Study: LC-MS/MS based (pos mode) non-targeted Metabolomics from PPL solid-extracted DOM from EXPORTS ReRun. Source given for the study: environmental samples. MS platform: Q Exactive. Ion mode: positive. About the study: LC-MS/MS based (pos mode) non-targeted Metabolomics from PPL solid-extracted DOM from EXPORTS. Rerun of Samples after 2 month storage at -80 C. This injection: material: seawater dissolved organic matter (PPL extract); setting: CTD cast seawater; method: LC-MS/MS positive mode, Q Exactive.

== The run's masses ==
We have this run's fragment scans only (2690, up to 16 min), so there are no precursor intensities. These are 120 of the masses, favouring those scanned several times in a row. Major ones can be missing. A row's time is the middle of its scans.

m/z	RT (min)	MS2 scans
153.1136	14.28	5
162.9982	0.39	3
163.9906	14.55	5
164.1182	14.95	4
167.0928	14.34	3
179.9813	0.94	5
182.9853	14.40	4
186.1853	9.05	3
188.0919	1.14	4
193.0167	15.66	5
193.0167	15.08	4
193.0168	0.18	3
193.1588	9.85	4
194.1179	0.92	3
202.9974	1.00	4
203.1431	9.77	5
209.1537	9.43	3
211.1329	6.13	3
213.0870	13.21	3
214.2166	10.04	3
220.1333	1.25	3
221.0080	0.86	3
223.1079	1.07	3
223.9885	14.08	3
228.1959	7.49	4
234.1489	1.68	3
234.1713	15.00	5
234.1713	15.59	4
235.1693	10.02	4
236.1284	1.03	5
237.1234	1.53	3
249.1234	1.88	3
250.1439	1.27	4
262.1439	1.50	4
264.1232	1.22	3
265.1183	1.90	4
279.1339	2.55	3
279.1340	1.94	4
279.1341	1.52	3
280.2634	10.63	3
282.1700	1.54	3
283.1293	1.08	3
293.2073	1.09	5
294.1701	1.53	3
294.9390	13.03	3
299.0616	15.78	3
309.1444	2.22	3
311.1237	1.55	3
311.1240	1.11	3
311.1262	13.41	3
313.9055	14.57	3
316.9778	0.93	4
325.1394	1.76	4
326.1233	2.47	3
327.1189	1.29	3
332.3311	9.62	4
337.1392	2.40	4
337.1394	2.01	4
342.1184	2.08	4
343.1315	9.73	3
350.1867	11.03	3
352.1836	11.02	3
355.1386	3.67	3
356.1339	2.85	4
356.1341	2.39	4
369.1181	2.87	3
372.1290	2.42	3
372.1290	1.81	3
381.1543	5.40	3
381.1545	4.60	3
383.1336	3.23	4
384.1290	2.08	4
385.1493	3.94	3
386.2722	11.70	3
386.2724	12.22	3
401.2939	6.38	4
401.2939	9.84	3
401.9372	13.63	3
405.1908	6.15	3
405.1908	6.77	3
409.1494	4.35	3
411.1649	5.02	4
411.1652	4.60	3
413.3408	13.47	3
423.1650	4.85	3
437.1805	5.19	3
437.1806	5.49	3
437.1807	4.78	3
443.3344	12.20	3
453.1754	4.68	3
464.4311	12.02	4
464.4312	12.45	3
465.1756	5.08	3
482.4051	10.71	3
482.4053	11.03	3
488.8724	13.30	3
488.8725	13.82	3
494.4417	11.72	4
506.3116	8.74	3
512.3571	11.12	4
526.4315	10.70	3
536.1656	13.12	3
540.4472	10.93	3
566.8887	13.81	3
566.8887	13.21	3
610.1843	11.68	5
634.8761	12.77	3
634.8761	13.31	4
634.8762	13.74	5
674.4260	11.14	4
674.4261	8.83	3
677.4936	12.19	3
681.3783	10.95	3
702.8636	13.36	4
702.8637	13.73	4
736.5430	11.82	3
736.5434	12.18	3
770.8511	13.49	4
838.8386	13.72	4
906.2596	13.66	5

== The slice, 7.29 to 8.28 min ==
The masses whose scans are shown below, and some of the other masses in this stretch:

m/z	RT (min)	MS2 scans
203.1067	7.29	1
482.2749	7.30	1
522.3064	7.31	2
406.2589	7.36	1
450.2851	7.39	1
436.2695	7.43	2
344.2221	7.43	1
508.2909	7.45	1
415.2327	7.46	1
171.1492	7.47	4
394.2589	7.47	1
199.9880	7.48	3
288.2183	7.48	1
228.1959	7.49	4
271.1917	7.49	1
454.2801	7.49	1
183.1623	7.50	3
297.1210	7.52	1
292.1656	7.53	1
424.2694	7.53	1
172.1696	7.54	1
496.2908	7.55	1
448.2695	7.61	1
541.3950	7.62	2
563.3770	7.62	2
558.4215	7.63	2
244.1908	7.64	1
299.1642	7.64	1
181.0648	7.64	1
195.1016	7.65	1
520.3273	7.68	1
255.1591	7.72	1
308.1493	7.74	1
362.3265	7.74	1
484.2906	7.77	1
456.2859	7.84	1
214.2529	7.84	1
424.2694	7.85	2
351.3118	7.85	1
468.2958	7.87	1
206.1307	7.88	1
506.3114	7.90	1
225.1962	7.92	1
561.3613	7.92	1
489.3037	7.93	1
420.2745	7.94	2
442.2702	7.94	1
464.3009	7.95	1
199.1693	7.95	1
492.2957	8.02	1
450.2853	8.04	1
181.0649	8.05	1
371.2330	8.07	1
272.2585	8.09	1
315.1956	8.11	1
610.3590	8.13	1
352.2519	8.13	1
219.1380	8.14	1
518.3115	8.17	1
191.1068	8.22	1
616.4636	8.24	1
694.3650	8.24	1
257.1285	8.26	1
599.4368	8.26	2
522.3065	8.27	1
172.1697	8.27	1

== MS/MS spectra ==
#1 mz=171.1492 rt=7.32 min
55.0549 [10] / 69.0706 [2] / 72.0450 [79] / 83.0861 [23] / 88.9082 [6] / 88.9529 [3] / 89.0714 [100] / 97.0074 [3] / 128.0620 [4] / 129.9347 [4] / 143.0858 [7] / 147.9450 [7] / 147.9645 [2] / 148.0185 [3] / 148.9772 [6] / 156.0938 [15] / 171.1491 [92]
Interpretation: [M+H]+ of C9H18N2O; best candidate, uncertain: 3-Cyclohexyl-1,1-dimethylurea, CN(C)C(=O)NC1CCCCC1.
Structure candidates for C9H18N2O [M+H]+, most likely first:
- 3-Cyclohexyl-1,1-dimethylurea, CN(C)C(=O)NC1CCCCC1 55%
- other 45%
Assigned peaks:
- 171.1491 precursor
- 89.0714 C3H9N2O+
- 83.0861 C6H11+
- 72.0450 C3H6NO+
- 55.0549 C4H7+

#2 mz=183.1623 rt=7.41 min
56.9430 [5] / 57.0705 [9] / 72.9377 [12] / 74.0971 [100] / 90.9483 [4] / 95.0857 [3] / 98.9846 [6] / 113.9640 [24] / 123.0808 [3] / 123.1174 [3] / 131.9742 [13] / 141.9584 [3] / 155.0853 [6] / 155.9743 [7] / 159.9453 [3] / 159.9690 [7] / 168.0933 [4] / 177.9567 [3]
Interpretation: Small ions: 74.0971 C4H12N+. No confident formula. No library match.

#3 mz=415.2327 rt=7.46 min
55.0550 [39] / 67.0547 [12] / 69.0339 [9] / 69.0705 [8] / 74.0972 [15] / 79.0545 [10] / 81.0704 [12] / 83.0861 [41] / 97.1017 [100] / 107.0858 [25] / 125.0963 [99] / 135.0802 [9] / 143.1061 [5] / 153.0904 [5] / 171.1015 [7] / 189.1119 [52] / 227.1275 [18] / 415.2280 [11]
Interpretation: Composition C21H35O8+; not identified further.
Assigned peaks:
- 189.1119 C9H17O4+
- 171.1015 C9H15O3+
- 135.0802 C9H11O+
- 125.0963 C8H13O+
- 107.0858 C8H11+
- 97.1017 C7H13+
- 83.0861 C6H11+
- 81.0704 C6H9+
- 79.0545 C6H7+
- 69.0705 C5H9+
- 69.0339 C4H5O+
- 67.0547 C5H7+
- 55.0550 C4H7+

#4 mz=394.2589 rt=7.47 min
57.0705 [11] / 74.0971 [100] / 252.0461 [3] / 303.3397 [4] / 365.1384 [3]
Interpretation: Composition C22H36NO5+; not identified further.
Assigned peaks:
- 74.0971 C4H12N+
- 57.0705 C4H9+

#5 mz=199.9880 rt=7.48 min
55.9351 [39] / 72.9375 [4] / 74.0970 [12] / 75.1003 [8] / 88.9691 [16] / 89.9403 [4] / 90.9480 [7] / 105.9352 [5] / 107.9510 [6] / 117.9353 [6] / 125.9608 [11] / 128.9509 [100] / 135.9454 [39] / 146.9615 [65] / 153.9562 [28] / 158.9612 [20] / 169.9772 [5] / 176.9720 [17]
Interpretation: Reads as inorganic or metal-containing ion.

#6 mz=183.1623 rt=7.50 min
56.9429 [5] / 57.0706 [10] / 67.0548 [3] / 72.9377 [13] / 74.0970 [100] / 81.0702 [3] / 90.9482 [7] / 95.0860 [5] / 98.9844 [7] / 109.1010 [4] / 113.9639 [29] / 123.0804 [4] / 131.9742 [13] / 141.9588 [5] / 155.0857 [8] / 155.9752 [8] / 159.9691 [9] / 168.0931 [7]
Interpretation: Small ions: 74.0970 C4H12N+. No confident formula. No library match.

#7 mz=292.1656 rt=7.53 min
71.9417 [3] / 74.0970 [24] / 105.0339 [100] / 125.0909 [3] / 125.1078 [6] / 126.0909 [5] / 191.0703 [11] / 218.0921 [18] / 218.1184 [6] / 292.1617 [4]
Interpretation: Ion formula probably C15H22N3O3+.
Assigned peaks:
- 218.1184 C13H16NO2+
- 191.0703 C11H11O3+
- 126.0909 C7H12NO+
- 125.1078 C7H13N2+
- 105.0339 C7H5O+
- 74.0970 C4H12N+

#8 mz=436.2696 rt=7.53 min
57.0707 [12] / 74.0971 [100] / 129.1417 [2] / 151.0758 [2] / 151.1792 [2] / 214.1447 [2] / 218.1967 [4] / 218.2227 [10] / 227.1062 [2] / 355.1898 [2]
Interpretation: Ion formula probably C24H38NO6+. A better scan would help confirm this.
Assigned peaks:
- 74.0971 C4H12N+
- 57.0707 C4H9+

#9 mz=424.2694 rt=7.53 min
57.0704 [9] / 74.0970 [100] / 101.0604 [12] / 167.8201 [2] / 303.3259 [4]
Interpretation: Ion formula probably C23H38NO6+.
Assigned peaks:
- 101.0604 C5H9O2+
- 74.0970 C4H12N+
- 57.0704 C4H9+

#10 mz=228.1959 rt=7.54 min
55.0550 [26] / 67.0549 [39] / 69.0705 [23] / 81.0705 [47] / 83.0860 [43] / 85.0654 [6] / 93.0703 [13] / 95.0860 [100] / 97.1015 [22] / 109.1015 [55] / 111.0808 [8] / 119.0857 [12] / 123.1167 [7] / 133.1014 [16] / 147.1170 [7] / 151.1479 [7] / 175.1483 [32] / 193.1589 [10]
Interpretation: Composition C13H26NO2+; not identified further. Class: Fatty Acyls.
Assigned peaks:
- 193.1589 C13H21O+
- 175.1483 C13H19+
- 151.1479 C11H19+
- 147.1170 C11H15+
- 133.1014 C10H13+
- 123.1167 C9H15+
- 119.0857 C9H11+
- 111.0808 C7H11O+
- 109.1015 C8H13+
- 97.1015 C7H13+
- 95.0860 C7H11+
- 93.0703 C7H9+
- 85.0654 C5H9O+
- 83.0860 C6H11+
- 81.0705 C6H9+
- 69.0705 C5H9+
- 67.0549 C5H7+
- 55.0550 C4H7+

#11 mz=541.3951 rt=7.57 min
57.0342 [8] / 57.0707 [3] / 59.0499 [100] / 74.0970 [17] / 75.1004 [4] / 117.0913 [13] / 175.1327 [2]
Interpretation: [M+H]+ of C27H56O10, probably PPG (9), CC(O)COC(C)COC(C)COC(C)COC(C)COC(C)COC(C)COC(C)COC(C)CO. Class: Organooxygen compounds.
Structure candidates for C27H56O10 [M+H]+, most likely first:
- PPG (9), CC(O)COC(C)COC(C)COC(C)COC(C)COC(C)COC(C)COC(C)COC(C)CO 72%
- other 28%
Assigned peaks:
- 117.0913 C6H13O2+
- 59.0499 C3H7O+
- 57.0342 C3H5O+

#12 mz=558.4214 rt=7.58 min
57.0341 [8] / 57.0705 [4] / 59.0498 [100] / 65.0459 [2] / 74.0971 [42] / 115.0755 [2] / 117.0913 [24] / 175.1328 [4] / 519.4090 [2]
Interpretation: Appears at about the same time as scan 11, and the two masses fit one molecule, C27H56O10, as [M+H]+ there and [M+NH4]+ here. That would make the ion C27H60NO10+.
Assigned peaks:
- 175.1328 C9H19O3+
- 117.0913 C6H13O2+
- 59.0498 C3H7O+
- 57.0705 C4H9+
- 57.0341 C3H5O+

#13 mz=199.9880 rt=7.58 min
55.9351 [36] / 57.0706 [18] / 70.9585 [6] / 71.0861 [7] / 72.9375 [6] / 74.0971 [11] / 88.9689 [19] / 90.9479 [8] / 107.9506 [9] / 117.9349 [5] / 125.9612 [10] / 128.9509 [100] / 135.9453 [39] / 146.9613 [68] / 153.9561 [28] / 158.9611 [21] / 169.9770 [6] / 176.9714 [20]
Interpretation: Reads as inorganic or metal-containing ion.

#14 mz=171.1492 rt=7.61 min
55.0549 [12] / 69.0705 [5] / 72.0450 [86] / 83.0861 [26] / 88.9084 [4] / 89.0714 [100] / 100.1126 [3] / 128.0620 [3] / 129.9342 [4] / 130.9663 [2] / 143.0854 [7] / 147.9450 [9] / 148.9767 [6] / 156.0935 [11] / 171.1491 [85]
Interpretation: Likely formula C9H18N2O ([M+H]+, ion C9H19N2O+).
Structure candidates for C9H18N2O [M+H]+, most likely first:
- 3-Cyclohexyl-1,1-dimethylurea, CN(C)C(=O)NC1CCCCC1 14%
- other 86%
Assigned peaks:
- 171.1491 precursor
- 89.0714 C3H9N2O+
- 83.0861 C6H11+
- 72.0450 C3H6NO+
- 69.0705 C5H9+
- 55.0549 C4H7+

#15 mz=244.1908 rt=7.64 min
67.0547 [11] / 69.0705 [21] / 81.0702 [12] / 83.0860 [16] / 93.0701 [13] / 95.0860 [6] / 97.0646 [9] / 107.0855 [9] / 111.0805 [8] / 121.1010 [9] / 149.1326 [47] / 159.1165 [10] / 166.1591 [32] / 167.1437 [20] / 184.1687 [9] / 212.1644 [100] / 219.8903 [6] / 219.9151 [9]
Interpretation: Likely formula C13H25NO3 ([M+H]+, ion C13H26NO3+). Class: Fatty Acyls.
Assigned peaks:
- 212.1644 C12H22NO2+
- 167.1437 C11H19O+
- 166.1591 C11H20N+
- 159.1165 C12H15+
- 149.1326 C11H17+
- 121.1010 C9H13+
- 111.0805 C7H11O+
- 107.0855 C8H11+
- 97.0646 C6H9O+
- 95.0860 C7H11+
- 93.0701 C7H9+
- 83.0860 C6H11+
- 81.0702 C6H9+
- 69.0705 C5H9+
- 67.0547 C5H7+

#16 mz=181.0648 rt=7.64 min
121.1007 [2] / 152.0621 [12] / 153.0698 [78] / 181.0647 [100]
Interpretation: Composition C13H9O+; not identified further.
Assigned peaks:
- 181.0647 precursor
- 153.0698 C12H9+
- 152.0621 C12H8+•

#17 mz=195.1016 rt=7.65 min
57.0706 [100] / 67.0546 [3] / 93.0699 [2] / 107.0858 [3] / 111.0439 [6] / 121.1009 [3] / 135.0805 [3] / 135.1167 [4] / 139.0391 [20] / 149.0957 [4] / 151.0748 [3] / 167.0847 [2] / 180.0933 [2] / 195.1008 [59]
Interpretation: Likely formula C11H14O3 ([M+H]+, ion C11H15O3+).
Assigned peaks:
- 195.1008 precursor
- 149.0957 C10H13O+
- 139.0391 C7H7O3+
- 111.0439 C6H7O2+
- 57.0706 C4H9+

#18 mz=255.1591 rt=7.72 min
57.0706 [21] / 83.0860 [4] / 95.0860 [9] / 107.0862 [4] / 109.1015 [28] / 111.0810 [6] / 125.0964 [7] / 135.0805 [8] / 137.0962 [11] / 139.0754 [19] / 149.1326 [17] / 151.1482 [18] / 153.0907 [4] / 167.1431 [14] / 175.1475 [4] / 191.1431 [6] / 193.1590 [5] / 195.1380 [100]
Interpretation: Likely formula C14H22O4 ([M+H]+, ion C14H23O4+).
Assigned peaks:
- 195.1380 C12H19O2+
- 193.1590 C13H21O+
- 191.1431 C13H19O+
- 167.1431 C11H19O+
- 153.0907 C9H13O2+
- 151.1482 C11H19+
- 149.1326 C11H17+
- 139.0754 C8H11O2+
- 137.0962 C9H13O+
- 135.0805 C9H11O+
- 125.0964 C8H13O+
- 111.0810 C7H11O+
- 109.1015 C8H13+
- 107.0862 C8H11+
- 95.0860 C7H11+
- 83.0860 C6H11+
- 57.0706 C4H9+

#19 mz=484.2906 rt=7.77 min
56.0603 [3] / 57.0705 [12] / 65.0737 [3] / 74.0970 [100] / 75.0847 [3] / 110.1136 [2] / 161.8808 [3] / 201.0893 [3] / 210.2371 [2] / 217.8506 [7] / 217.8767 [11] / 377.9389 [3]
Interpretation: Ion formula probably C25H42NO8+. A better scan would help confirm this.
Assigned peaks:
- 74.0970 C4H12N+
- 57.0705 C4H9+

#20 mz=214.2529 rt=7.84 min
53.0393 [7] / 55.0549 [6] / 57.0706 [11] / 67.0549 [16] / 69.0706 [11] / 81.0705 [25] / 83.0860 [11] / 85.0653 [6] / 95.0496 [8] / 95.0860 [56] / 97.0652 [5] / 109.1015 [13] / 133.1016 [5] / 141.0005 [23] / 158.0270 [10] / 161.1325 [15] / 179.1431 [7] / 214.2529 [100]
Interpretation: Ion formula probably C14H32N+.

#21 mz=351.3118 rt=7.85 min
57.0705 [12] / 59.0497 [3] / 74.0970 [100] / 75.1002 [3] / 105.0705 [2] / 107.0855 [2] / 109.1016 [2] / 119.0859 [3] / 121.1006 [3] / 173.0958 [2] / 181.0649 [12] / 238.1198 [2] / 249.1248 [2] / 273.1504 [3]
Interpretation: Ranked ion formulas (unconfirmed): C20H39N4O+, score 0.76. The first would be C20H38N4O as [M+H]+. Assuming C20H39N4O+: assigned ions: 74.0970 C4H12N+, 57.0705 C4H9+. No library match.

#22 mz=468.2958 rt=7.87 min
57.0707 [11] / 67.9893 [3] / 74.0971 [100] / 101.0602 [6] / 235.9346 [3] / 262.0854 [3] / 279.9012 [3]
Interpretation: Small ions: 101.0602 C5H9O2+, 74.0971 C4H12N+. Ranked ion formulas (unconfirmed): C25H42NO7+, score 0.45. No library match.

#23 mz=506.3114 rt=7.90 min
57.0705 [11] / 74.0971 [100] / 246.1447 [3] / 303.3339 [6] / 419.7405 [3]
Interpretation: Ion formula probably C28H44NO7+. A better scan would help confirm this.
Assigned peaks:
- 74.0971 C4H12N+
- 57.0705 C4H9+

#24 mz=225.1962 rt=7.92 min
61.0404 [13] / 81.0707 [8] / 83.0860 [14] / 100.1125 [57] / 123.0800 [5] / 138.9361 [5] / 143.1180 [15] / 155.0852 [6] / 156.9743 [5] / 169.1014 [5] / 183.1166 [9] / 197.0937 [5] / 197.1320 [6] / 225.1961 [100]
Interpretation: [M+H]+ of C13H24N2O, probably Dicyclohexylurea, O=C(NC1CCCCC1)NC1CCCCC1. Class: Organic carbonic acids and derivatives.
Structure candidates for C13H24N2O [M+H]+, most likely first:
- Dicyclohexylurea, O=C(NC1CCCCC1)NC1CCCCC1 82%
- other 18%
Assigned peaks:
- 225.1961 precursor
- 143.1180 C7H15N2O+ from *NC(=O)NC1CCCCC1
- 123.0800 C8H11O+
- 100.1125 C6H14N+ from *NC1CCCCC1
- 83.0860 C6H11+ from *C1CCCCC1
- 81.0707 C6H9+

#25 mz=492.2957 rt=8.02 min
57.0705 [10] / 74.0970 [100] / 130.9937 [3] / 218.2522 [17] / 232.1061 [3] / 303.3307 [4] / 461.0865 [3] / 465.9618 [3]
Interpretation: Small ions: 74.0970 C4H12N+, 57.0705 C4H9+. Ranked ion formulas (unconfirmed): C27H42NO7+, score 0.43. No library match.

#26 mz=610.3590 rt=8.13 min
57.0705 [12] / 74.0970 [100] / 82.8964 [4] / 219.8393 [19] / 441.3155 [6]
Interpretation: Small ions: 74.0970 C4H12N+, 57.0705 C4H9+. No confident formula. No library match.

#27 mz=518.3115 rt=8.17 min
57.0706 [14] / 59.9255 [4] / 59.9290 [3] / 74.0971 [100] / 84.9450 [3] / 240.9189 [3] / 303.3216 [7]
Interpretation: Small ions: 74.0971 C4H12N+. Ranked ion formulas (unconfirmed): C29H44NO7+, score 0.26. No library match.

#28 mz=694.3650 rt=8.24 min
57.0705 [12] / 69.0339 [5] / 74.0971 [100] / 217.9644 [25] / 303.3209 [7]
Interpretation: Small ions: 74.0971 C4H12N+, 69.0339 C4H5O+, 57.0705 C4H9+. No confident formula. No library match.

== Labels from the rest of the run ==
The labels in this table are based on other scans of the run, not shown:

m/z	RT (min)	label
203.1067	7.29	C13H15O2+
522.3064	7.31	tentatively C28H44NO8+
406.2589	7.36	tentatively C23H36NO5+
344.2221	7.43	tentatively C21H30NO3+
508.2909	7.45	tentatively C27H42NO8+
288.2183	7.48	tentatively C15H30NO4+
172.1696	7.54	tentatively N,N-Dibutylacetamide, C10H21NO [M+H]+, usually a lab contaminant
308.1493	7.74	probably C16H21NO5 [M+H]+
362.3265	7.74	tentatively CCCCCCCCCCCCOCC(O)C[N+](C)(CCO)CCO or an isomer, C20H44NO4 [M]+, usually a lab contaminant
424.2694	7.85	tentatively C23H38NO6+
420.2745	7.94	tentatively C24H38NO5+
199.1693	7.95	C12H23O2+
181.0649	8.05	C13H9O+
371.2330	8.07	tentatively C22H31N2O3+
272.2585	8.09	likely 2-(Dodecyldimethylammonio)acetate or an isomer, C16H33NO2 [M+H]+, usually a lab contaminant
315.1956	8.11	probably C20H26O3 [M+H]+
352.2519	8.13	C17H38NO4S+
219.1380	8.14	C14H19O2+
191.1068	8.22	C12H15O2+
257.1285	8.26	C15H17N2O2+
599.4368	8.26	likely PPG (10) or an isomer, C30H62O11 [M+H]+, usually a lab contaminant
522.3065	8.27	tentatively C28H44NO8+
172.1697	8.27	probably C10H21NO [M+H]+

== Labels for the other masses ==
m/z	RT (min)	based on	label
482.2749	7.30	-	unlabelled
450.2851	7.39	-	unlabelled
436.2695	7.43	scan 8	tentatively C24H38NO6+
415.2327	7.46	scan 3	C21H35O8+
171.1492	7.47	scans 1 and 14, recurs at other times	tentatively 3-Cyclohexyl-1,1-dimethylurea, C9H18N2O [M+H]+ (perhaps background, or a peak's tail)
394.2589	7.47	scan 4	C22H36NO5+
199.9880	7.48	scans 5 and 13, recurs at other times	probably an inorganic or metal-containing ion (perhaps background, or a peak's tail)
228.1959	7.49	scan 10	C13H26NO2+
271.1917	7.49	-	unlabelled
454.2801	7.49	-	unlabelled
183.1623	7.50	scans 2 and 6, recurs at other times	unlabelled (perhaps background, or a peak's tail)
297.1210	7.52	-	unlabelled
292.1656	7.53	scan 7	tentatively C15H22N3O3+
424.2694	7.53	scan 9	tentatively C23H38NO6+
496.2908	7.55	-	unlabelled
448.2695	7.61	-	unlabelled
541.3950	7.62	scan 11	likely PPG (9), C27H56O10 [M+H]+, usually a lab contaminant
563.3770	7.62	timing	probably [M+Na]+ of the molecule that gives 541.3950 (likely PPG (9)), usually a lab contaminant
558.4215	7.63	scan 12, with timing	probably [M+NH4]+ of the molecule that gives 541.3950 (likely PPG (9)), usually a lab contaminant
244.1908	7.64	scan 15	probably C13H25NO3 [M+H]+
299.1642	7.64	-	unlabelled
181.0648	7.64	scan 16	C13H9O+
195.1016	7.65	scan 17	probably C11H14O3 [M+H]+
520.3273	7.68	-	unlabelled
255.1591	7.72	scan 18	probably C14H22O4 [M+H]+
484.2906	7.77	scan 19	tentatively C25H42NO8+
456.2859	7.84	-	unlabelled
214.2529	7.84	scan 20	tentatively C14H32N+
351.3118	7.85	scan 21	unlabelled
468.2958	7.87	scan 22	unlabelled
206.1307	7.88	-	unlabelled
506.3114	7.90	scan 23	tentatively C28H44NO7+
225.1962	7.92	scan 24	likely Dicyclohexylurea, C13H24N2O [M+H]+, usually a lab contaminant
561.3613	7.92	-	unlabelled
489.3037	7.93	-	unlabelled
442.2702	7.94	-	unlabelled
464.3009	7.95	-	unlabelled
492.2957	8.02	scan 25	unlabelled
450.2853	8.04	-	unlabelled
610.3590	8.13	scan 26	unlabelled
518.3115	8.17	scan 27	unlabelled
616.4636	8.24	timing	probably [M+NH4]+ of the molecule that gives 599.4368 (likely PPG (10) or an isomer), usually a lab contaminant
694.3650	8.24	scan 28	unlabelled

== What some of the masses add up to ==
- At 7.62 min, 3 masses probably come from one molecule, likely PPG (9) (C27H56O10), usually a lab contaminant: 541.3950 [M+H]+, 563.3770 [M+Na]+ and 558.4215 [M+NH4]+.
- At 8.26 min, 2 masses probably come from one molecule, likely PPG (10) or an isomer (C30H62O11), usually a lab contaminant: 599.4368 [M+H]+ and 616.4636 [M+NH4]+.